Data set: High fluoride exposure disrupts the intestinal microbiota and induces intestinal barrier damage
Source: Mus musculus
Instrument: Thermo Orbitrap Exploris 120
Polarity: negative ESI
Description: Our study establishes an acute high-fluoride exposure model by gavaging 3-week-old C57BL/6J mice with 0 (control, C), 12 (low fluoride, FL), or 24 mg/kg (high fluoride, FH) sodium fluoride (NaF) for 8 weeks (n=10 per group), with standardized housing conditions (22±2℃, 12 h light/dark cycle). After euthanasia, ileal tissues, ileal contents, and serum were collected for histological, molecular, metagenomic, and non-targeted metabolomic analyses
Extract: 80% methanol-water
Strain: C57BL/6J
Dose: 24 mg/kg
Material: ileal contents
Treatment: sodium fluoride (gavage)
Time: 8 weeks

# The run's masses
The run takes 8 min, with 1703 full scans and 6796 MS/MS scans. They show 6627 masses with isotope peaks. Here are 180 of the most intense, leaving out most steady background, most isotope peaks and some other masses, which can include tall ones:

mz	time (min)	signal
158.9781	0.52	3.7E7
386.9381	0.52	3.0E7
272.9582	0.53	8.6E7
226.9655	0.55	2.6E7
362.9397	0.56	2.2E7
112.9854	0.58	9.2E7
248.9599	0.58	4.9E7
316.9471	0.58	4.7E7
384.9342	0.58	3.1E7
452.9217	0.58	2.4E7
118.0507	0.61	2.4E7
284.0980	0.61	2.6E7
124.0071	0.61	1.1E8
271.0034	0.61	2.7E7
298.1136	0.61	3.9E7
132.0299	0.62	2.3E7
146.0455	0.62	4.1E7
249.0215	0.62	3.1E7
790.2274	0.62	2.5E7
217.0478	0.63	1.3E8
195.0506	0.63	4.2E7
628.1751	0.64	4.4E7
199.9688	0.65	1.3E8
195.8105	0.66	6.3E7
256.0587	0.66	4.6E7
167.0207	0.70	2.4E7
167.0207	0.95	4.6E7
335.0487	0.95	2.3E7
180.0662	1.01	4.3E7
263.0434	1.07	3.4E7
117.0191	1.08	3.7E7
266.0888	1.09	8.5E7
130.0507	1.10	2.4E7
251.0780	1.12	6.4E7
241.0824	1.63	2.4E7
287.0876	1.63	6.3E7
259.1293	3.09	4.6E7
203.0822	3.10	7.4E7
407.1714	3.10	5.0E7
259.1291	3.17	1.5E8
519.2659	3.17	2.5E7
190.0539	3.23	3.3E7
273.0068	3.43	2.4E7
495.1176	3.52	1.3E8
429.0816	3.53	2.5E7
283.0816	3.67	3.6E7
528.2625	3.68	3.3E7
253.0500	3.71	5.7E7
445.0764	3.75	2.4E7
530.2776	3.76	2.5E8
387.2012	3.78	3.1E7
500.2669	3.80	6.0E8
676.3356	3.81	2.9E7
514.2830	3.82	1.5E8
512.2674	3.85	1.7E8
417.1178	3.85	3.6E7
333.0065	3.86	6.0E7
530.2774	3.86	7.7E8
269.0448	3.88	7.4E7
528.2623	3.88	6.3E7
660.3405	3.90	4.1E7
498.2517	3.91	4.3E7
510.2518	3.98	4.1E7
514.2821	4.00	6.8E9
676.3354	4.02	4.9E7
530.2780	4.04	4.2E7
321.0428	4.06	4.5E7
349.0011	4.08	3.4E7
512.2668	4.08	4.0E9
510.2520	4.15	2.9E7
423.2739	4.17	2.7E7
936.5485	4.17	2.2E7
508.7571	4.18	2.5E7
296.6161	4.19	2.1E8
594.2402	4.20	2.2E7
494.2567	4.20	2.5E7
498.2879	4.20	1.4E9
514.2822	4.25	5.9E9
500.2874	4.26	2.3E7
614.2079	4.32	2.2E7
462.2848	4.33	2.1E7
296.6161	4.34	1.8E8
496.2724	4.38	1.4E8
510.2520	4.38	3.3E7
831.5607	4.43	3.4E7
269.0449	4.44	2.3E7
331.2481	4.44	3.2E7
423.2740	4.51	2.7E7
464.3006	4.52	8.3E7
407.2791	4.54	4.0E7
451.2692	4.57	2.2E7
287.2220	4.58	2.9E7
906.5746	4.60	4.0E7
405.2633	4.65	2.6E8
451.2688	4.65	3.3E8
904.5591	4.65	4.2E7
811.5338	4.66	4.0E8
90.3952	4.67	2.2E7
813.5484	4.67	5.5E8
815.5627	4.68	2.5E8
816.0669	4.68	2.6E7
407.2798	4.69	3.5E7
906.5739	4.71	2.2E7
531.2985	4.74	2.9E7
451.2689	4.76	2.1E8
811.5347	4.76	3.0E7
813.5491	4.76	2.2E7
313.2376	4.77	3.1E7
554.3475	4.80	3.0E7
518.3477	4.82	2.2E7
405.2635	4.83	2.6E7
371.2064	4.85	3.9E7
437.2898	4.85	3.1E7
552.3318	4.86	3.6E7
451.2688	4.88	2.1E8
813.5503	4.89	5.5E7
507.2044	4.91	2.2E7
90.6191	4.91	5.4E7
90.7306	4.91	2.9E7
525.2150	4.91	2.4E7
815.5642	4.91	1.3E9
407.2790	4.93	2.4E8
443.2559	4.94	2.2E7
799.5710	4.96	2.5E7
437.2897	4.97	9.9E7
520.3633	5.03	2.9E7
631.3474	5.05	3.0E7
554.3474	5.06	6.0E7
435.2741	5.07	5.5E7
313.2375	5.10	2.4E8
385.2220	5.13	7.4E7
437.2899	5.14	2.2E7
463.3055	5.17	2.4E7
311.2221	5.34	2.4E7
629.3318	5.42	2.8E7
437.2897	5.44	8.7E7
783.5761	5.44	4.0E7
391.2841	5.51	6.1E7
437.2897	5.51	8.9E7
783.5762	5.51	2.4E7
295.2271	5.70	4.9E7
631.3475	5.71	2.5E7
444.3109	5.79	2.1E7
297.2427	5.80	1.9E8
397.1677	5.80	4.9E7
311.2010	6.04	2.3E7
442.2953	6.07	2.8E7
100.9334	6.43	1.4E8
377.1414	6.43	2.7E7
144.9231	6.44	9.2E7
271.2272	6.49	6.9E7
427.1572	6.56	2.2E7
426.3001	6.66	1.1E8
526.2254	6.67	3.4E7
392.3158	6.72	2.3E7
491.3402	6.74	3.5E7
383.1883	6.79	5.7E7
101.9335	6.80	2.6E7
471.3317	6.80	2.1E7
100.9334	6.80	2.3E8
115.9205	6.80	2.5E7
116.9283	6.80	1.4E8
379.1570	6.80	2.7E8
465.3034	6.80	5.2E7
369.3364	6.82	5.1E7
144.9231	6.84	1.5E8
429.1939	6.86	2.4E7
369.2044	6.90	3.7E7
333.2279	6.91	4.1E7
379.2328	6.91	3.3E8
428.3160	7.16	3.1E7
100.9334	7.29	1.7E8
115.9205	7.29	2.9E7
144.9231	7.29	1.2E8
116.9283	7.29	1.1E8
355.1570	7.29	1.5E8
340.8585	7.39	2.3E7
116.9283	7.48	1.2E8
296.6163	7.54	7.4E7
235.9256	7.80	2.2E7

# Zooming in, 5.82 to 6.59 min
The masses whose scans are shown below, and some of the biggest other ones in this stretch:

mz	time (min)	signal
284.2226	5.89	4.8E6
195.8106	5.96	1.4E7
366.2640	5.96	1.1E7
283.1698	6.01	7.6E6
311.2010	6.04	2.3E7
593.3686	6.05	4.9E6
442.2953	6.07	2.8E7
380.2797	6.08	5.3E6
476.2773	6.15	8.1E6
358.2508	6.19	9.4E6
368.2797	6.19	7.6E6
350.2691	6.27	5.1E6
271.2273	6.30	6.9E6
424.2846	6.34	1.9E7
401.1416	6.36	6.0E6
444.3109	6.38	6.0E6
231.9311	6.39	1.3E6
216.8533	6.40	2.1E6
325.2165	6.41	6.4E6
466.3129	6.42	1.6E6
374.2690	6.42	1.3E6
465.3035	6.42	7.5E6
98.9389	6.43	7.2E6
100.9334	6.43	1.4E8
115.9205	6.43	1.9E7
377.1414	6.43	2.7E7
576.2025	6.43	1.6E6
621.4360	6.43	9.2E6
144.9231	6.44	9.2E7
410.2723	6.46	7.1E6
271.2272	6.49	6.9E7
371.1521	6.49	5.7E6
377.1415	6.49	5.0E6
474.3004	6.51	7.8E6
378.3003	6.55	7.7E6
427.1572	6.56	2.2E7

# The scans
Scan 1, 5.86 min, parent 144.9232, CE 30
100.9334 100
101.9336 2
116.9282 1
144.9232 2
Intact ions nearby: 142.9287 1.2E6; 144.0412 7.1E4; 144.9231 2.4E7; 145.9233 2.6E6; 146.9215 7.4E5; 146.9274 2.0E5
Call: Reads as inorganic or metal-containing ion. This scan alone may not settle the call.

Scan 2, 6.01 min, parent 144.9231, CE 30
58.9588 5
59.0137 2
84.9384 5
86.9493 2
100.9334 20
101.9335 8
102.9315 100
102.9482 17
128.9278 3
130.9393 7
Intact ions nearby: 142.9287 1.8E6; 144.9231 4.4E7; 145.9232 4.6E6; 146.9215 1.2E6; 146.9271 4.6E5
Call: Reads as inorganic or metal-containing ion.

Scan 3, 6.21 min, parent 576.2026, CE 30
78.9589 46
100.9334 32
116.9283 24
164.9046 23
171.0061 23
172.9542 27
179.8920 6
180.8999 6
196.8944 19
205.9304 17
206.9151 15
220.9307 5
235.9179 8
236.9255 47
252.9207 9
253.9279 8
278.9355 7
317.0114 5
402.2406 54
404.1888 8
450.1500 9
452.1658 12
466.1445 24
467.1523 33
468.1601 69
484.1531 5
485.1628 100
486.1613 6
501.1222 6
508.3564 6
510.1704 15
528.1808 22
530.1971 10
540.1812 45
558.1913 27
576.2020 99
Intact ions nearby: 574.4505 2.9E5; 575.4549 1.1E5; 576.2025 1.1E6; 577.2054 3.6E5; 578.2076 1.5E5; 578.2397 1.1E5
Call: Losses from the precursor: H2O to 558.1913, 2 H2O to 540.1812. Ranked ion formulas (unconfirmed): C25H39NO10PS-, score 0.10. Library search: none.

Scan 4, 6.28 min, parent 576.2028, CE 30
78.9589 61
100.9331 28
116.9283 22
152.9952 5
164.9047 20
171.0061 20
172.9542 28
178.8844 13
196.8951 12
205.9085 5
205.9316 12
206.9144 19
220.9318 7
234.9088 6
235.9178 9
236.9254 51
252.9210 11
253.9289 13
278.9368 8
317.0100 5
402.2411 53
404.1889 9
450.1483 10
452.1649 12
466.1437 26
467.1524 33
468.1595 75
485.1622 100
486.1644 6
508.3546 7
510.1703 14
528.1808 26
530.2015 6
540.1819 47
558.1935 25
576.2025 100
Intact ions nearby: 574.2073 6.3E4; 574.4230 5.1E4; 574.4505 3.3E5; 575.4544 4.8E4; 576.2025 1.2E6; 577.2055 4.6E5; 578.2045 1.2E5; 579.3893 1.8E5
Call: Losses from the precursor: 2 H2O to 540.1819. Ranked ion formulas (unconfirmed): C25H39NO10PS-, score 0.10. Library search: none.

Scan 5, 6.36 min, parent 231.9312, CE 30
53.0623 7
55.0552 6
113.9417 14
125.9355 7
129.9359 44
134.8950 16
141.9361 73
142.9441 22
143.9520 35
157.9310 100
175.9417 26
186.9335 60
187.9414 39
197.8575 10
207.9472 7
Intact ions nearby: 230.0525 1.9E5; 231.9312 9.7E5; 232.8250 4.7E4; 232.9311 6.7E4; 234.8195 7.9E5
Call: Reads as inorganic or metal-containing ion.

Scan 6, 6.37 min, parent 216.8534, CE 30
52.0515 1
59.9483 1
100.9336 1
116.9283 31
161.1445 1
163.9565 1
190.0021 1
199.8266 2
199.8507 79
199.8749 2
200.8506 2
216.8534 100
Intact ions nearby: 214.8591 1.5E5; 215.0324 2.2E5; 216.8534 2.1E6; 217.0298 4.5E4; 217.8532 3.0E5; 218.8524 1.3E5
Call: Reads as inorganic or metal-containing ion.

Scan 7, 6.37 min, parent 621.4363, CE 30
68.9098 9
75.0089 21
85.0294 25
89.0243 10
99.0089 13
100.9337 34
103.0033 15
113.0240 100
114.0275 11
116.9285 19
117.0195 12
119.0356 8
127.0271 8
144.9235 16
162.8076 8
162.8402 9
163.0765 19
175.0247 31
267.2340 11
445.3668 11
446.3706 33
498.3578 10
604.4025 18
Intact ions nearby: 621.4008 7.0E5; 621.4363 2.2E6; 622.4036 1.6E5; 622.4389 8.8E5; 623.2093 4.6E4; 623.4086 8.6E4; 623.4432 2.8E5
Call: C36H61O8-; most likely C36H62O8 as [M-H]-. No structure assigned.

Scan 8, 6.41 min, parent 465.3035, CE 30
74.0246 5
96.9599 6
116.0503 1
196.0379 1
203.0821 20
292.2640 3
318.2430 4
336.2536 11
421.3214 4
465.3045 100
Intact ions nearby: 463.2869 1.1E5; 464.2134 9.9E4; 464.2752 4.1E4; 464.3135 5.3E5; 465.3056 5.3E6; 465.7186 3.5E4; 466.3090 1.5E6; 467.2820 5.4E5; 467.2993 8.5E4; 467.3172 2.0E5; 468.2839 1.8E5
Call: Tentative composition C27H45O4S-.

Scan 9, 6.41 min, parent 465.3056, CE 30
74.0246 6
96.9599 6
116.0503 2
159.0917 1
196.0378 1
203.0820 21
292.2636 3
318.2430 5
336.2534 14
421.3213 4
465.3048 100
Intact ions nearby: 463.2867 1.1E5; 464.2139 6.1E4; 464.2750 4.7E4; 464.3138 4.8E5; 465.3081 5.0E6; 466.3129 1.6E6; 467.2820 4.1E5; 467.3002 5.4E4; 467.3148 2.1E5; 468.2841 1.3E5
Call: Tentative composition C27H45O4S-.

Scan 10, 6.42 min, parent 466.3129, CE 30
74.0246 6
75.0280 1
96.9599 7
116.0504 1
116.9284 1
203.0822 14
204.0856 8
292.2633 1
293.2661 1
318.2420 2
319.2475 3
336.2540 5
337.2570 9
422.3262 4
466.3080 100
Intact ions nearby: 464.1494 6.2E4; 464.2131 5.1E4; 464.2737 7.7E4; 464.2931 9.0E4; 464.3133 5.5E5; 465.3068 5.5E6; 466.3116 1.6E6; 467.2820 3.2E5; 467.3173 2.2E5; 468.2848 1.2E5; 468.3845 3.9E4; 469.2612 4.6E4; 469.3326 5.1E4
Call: Formula: undetermined. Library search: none.

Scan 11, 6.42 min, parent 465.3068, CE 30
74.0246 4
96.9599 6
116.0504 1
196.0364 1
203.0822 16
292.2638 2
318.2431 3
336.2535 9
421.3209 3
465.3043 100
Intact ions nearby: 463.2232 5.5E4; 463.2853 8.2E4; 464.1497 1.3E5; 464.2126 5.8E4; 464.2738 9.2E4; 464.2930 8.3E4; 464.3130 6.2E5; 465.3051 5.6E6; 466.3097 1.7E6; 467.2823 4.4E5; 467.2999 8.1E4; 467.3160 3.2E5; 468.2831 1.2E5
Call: Formula: undetermined. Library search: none.

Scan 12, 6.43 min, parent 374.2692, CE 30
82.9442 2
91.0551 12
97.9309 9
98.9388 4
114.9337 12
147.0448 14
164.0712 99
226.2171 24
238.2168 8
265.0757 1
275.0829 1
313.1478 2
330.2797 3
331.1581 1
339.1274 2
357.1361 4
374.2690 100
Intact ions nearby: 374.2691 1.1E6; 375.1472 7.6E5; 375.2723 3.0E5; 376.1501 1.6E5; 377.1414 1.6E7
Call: [M-H]- of C23H37NO3: N-Tetradecanoylphenylalanine, CCCCCCCCCCCCCC(=O)NC(Cc1ccccc1)C(=O)O, or an isomer much like it.
Structure candidates for C23H37NO3 [M-H]-, most likely first:
  N-Tetradecanoylphenylalanine, CCCCCCCCCCCCCC(=O)NC(Cc1ccccc1)C(=O)O: 0.47
  something else: 0.53

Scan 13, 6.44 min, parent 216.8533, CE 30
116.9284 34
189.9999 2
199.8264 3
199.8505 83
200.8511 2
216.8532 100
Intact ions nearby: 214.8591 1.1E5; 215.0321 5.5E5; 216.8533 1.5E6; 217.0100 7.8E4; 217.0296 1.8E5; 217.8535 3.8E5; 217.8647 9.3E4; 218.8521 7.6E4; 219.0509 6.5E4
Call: Reads as inorganic or metal-containing ion.

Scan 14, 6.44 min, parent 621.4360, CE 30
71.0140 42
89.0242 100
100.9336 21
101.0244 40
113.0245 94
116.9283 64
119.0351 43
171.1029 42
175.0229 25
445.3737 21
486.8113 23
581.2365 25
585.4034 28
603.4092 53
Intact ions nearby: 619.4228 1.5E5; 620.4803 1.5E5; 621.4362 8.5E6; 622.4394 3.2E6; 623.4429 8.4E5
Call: Tentative composition C36H61O8-.

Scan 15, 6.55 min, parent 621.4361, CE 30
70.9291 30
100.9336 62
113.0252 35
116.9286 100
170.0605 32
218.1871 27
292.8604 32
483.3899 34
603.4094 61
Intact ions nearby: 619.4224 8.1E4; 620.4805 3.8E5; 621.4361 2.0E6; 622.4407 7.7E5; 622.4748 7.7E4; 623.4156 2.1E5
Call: Tentative composition C36H61O8-.

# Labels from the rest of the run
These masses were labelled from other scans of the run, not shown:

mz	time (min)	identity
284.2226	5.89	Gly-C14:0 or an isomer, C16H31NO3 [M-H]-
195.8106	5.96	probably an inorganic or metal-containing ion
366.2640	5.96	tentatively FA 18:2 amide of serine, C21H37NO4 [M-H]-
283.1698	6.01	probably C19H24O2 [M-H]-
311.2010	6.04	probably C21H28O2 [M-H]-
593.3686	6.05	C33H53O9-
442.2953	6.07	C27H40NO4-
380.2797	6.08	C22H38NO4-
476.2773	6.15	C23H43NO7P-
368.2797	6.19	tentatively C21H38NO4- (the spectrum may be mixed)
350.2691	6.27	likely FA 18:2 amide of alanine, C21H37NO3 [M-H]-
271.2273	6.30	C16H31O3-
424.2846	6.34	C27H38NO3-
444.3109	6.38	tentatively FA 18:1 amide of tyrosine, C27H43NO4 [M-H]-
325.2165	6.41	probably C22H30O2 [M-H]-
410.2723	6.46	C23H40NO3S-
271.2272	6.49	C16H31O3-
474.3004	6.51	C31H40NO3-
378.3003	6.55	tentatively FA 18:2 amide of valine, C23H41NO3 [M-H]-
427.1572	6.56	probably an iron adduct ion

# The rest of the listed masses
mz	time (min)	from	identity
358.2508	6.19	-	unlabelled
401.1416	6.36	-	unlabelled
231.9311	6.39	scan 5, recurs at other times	probably an inorganic or metal-containing ion (perhaps background, or a peak's tail)
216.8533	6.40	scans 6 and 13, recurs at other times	probably an inorganic or metal-containing ion (perhaps background, or a peak's tail)
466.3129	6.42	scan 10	unlabelled
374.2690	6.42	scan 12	N-Tetradecanoylphenylalanine or an isomer, C23H37NO3 [M-H]-
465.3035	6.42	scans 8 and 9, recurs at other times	tentatively C27H45O4S- (perhaps background, or a peak's tail)
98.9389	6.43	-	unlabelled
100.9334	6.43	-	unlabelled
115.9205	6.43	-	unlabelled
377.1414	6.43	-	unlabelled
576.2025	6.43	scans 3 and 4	unlabelled
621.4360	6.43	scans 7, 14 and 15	probably C36H62O8 [M-H]-
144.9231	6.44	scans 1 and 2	probably an inorganic or metal-containing ion
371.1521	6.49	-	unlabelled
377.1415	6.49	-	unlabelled